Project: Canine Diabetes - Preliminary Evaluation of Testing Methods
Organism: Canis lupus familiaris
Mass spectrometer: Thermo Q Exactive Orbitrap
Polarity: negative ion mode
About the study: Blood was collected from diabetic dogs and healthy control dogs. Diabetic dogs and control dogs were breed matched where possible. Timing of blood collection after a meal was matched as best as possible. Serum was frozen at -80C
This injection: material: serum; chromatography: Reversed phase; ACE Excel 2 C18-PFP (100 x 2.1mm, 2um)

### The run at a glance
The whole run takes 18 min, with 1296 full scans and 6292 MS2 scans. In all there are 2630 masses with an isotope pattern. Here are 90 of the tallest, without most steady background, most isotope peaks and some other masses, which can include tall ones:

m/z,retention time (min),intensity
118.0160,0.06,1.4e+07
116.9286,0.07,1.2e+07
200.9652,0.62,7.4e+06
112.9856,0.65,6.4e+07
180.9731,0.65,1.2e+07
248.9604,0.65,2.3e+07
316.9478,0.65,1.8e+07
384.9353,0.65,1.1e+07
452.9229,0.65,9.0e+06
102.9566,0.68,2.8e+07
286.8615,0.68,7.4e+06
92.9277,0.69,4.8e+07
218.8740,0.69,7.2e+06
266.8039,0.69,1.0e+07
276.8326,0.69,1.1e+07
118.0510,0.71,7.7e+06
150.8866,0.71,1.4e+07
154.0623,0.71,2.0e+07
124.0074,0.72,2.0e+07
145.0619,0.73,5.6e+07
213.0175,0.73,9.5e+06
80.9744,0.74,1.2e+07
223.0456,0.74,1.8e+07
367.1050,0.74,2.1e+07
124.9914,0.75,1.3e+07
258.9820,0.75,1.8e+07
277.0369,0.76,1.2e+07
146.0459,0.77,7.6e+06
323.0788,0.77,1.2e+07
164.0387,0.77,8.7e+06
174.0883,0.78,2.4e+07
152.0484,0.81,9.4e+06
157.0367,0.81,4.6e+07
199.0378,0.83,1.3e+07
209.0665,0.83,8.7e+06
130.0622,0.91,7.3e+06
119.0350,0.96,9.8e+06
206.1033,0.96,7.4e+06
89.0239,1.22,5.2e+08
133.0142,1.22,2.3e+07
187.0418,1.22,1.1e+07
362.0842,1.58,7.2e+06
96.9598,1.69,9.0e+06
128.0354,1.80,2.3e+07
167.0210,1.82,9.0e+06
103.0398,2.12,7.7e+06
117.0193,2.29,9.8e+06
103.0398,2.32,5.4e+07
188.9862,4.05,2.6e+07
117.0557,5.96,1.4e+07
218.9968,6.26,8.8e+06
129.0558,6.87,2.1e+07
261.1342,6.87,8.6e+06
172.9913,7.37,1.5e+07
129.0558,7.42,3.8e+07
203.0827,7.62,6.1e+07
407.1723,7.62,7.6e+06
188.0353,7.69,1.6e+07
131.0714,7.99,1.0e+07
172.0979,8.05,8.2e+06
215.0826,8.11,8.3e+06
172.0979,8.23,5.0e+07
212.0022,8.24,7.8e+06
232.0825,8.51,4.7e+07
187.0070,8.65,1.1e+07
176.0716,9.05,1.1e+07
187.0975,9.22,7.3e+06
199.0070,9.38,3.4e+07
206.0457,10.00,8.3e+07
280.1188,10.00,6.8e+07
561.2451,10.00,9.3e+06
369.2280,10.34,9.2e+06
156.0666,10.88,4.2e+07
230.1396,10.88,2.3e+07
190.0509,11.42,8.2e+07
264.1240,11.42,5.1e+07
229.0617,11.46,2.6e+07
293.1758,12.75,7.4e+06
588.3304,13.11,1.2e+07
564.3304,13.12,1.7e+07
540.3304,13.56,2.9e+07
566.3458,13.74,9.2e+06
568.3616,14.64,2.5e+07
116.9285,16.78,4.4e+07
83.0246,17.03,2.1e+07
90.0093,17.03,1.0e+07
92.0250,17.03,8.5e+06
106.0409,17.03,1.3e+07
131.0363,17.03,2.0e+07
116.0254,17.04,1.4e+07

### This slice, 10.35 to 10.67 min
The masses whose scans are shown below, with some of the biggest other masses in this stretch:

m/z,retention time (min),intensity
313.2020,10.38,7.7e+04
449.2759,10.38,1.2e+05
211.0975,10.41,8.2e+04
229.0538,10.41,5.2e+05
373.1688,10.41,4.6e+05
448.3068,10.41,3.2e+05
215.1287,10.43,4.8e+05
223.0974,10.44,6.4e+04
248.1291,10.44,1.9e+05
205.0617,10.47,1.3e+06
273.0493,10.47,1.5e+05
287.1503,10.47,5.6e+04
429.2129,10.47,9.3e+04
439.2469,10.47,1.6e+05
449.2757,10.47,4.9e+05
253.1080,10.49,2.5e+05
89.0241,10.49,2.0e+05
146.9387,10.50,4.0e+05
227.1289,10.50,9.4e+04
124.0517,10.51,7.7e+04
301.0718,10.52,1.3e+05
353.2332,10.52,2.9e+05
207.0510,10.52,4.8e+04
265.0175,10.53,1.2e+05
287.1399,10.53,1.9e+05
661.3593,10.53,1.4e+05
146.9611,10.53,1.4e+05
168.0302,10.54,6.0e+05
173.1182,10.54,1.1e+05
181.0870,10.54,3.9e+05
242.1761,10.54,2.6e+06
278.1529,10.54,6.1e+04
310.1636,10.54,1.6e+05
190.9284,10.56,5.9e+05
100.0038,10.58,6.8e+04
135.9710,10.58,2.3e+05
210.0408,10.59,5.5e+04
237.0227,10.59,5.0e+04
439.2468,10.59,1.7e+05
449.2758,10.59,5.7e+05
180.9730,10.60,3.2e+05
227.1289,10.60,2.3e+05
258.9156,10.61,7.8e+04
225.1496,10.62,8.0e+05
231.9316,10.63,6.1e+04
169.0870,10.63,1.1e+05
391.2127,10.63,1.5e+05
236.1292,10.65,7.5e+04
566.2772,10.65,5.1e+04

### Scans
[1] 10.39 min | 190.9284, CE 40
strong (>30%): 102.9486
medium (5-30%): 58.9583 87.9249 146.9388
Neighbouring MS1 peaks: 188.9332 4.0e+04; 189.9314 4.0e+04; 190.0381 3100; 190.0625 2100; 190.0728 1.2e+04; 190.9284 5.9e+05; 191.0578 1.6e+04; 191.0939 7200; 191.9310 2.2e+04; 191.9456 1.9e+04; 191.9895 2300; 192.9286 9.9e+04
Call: Likely inorganic or metal-containing ion. (p = 0.80)

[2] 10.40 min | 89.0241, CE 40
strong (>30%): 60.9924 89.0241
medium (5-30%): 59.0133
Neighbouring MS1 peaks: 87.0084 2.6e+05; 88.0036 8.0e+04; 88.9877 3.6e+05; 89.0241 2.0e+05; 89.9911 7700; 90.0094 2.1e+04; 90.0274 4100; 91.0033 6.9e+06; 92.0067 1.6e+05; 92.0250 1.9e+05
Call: C3H5O3-; most likely C3H6O3 as [M-H]-. No structure assigned. A better scan would help confirm this. (p = 0.90) The spectrum may be mixed.
Assigned peaks: m/z 59.0133 C2H3O2- loss of CH2O | m/z 60.9924 CHO3- loss of C2H4 | m/z 89.0241 C3H5O3- precursor
Chance of each structure for C3H6O3 [M-H]-: Methoxyacetic acid, COCC(=O)O: 0.14 | 2-hydroperoxypropanal, CC(C=O)OO: 0.11 | oxetane-2,2-diol, OC1(O)CCO1: 0.10 | Glyceraldehyde, O=CC(O)CO: 0.06 | 3-hydroxypropionic acid, O=C(O)CCO: 0.05 | none of these: 0.54

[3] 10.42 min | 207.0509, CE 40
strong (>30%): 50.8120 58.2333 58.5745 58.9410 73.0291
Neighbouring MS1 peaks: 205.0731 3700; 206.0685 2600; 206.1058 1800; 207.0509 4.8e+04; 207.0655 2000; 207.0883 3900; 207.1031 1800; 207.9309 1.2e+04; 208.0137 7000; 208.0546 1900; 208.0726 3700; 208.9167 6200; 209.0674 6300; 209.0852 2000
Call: Composition C7H11O7-; not identified further. A better scan would help confirm this. Some main peaks are unassigned, so the spectrum may be mixed.

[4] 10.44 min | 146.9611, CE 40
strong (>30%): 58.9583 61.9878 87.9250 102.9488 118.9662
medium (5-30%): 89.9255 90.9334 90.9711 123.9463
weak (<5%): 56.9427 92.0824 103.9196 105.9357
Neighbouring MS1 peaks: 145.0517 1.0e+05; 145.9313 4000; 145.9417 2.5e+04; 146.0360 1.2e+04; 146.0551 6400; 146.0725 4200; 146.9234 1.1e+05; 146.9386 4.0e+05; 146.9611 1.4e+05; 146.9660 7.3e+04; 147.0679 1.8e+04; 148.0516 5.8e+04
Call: Likely inorganic or metal-containing ion. (p = 0.80) The spectrum may be mixed.

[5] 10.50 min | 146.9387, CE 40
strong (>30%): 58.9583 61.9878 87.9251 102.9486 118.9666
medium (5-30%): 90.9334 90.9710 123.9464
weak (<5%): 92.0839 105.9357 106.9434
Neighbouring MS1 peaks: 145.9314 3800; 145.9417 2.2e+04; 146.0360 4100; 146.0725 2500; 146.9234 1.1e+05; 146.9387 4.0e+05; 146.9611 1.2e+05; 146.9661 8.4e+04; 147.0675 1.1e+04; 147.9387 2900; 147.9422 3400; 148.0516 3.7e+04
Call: Likely inorganic or metal-containing ion. (p = 0.80)

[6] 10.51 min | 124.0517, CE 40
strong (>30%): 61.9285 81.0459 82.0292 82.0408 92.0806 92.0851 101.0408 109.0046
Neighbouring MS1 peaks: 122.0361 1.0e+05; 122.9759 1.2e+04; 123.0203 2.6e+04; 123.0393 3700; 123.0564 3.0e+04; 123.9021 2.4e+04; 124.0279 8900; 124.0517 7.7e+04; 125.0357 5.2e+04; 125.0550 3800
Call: C5H6N3O-; most likely C5H7N3O as [M-H]-. No structure assigned.

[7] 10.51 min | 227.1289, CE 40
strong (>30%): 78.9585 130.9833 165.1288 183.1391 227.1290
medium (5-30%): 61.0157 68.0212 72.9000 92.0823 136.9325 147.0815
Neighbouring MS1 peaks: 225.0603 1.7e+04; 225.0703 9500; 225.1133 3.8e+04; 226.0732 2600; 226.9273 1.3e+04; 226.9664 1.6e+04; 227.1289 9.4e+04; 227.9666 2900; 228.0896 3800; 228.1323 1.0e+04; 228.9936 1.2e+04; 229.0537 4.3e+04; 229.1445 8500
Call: Composition C12H19O4-; not identified further.

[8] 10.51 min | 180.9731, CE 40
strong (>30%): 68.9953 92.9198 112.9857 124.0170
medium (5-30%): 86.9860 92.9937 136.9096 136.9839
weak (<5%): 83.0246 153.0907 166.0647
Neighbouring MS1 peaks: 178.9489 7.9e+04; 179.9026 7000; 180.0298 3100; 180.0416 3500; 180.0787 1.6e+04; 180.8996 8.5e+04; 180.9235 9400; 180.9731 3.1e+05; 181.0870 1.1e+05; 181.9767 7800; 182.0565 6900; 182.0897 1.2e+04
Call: Composition C3HF3NaO4-; not identified further. Another ion of the same compound would help confirm this.

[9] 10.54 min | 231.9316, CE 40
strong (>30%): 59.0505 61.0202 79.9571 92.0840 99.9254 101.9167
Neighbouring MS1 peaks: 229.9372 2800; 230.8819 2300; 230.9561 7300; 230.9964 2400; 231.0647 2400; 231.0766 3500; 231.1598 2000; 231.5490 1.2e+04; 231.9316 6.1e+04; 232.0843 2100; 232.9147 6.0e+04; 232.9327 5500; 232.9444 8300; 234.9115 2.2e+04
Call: Likely inorganic or metal-containing ion. A better scan would help confirm this. (p = 0.78)

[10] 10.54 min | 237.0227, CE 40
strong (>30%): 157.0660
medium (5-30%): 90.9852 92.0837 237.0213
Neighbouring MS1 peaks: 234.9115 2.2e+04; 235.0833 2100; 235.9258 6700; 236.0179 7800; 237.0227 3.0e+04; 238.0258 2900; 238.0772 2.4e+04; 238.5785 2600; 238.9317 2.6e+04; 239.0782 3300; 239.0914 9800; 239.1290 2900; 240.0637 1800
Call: C11H9O4S-; most likely C11H10O4S as [M-H]-. No structure assigned. (p = 0.74). Likely class: Naphthalenes.
Assigned peaks: m/z 90.9852 C2H3O2S- | m/z 157.0660 C11H9O- loss of SO3 | m/z 237.0213 C11H9O4S- precursor

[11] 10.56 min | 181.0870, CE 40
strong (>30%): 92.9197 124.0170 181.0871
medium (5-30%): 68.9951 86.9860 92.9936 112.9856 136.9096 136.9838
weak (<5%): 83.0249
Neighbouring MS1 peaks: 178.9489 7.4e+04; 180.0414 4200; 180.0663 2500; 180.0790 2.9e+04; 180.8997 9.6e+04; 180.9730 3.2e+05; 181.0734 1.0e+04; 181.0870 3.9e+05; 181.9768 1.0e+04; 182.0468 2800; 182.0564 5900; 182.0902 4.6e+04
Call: C10H13O3-; most likely C10H14O3 as [M-H]-. No structure assigned. The spectrum may be mixed.

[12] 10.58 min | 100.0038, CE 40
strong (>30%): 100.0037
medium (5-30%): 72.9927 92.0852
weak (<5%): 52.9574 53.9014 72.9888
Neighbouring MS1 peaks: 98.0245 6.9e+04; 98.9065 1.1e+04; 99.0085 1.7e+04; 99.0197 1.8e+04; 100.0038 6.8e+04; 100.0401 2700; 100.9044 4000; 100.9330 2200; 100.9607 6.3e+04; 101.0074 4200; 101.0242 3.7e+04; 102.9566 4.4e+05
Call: Losses from the precursor: HCN to 72.9927. Candidate ion formulas, none certain: C3H2NO3-, score 0.75. If right, neutral C3H3NO3, [M-H]-.

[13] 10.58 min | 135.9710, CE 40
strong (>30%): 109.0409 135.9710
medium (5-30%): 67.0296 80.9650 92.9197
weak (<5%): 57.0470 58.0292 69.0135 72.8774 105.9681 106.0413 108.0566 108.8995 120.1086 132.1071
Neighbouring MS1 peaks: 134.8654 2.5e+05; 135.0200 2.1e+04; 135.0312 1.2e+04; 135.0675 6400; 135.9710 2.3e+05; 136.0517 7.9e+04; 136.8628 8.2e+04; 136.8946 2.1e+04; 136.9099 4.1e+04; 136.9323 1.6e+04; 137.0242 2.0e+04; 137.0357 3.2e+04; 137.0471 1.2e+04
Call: C2H2NO4S-; most likely C2H3NO4S as [M-H]-. No structure assigned.

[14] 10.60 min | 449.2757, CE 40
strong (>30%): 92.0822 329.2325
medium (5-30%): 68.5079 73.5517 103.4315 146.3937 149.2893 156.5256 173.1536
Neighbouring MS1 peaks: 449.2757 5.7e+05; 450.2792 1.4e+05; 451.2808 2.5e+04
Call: Ion formula probably C22H41O9-. A better scan would help confirm this. Some main peaks are unassigned, so the spectrum may be mixed.

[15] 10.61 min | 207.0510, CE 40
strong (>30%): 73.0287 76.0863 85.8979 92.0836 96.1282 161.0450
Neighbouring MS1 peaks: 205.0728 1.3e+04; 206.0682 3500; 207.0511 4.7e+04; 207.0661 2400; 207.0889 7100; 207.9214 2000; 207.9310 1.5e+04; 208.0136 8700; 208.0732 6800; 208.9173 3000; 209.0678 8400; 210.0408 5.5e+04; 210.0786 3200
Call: Composition C7H11O7-; not identified further. Some main peaks are unassigned, so the spectrum may be mixed.

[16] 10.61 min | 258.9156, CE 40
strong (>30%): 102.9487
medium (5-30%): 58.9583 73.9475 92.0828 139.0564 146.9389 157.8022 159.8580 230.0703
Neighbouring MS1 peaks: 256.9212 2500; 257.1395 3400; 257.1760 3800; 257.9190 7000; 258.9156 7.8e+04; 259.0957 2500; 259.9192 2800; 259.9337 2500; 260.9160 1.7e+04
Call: Likely inorganic or metal-containing ion. (p = 0.80)

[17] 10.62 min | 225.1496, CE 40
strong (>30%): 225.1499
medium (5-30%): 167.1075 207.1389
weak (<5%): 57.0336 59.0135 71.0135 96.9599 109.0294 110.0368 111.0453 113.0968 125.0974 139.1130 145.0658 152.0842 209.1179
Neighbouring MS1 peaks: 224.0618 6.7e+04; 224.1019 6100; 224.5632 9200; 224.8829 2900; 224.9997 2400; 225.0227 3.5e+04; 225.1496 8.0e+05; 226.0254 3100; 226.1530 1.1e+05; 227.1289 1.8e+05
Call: C13H21O3-; most likely C13H22O3 as [M-H]-. No structure assigned. (p = 0.97).
Assigned peaks: m/z 57.0336 C3H5O- | m/z 59.0135 C2H3O2- | m/z 71.0135 C3H3O2- | m/z 109.0294 C6H5O2- | m/z 110.0368 C6H6O2-• | m/z 111.0453 C6H7O2- | m/z 113.0968 C7H13O- | m/z 125.0974 C8H13O- | m/z 139.1130 C9H15O- loss of C4H6O2 | m/z 145.0658 C10H9O- | m/z 152.0842 C9H12O2-• | m/z 167.1075 C10H15O2- loss of C3H6O | m/z 207.1389 C13H19O2- loss of H2O | m/z 209.1179 C12H17O3- loss of CH4 | m/z 225.1499 C13H21O3- precursor

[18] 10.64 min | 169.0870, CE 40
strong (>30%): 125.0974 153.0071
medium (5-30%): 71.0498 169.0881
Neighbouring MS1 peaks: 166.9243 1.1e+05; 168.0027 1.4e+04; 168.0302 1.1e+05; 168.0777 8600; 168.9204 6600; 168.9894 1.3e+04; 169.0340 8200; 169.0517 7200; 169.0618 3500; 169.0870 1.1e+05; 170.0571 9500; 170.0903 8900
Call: Composition C9H13O3-; not identified further. (p = 0.97).
Assigned peaks: m/z 71.0498 C4H7O- loss of C5H6O2 | m/z 125.0974 C8H13O- loss of CO2 | m/z 169.0881 C9H13O3- precursor

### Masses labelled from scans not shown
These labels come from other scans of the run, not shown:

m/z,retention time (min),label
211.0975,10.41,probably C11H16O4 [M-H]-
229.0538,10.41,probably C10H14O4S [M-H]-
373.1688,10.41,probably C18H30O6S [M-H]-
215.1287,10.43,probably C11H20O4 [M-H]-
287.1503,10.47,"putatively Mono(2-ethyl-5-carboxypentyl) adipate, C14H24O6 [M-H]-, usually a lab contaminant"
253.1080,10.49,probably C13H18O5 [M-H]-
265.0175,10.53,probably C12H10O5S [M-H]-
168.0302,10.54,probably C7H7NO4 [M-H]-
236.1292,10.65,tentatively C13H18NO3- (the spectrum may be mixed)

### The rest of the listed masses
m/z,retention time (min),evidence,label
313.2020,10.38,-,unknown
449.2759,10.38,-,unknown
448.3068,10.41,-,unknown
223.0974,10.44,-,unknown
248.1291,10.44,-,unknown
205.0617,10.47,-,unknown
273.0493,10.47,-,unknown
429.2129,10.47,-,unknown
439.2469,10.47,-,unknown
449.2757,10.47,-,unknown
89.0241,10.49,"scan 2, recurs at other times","probably C3H6O3 [M-H]- (the spectrum may be mixed) (perhaps background, or a peak's tail)"
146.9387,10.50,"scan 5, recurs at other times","probably an inorganic or metal-containing ion (perhaps background, or a peak's tail)"
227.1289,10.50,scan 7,probably C12H19O4-
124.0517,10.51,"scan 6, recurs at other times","probably C5H7N3O [M-H]- (perhaps background, or a peak's tail)"
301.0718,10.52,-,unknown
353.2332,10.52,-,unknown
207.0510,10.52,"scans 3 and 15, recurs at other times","probably C7H11O7- (the spectrum may be mixed) (perhaps background, or a peak's tail)"
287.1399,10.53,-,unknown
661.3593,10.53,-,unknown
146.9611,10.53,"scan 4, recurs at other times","probably an inorganic or metal-containing ion (perhaps background, or a peak's tail)"
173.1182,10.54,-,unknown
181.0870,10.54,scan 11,probably C10H14O3 [M-H]- (the spectrum may be mixed)
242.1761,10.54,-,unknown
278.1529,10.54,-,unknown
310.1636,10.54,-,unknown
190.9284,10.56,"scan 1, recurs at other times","probably an inorganic or metal-containing ion (perhaps background, or a peak's tail)"
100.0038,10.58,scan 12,unknown
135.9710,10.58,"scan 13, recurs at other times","probably C2H3NO4S [M-H]- (perhaps background, or a peak's tail)"
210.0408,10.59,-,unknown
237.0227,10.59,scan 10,probably C11H10O4S [M-H]-
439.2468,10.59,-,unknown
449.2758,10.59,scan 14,tentatively C22H41O9- (the spectrum may be mixed)
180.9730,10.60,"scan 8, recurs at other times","probably C3HF3NaO4- (perhaps background, or a peak's tail)"
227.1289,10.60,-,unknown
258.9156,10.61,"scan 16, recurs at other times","probably an inorganic or metal-containing ion (perhaps background, or a peak's tail)"
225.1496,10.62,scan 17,probably C13H22O3 [M-H]-
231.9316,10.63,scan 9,probably an inorganic or metal-containing ion
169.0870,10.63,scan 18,C9H13O3-
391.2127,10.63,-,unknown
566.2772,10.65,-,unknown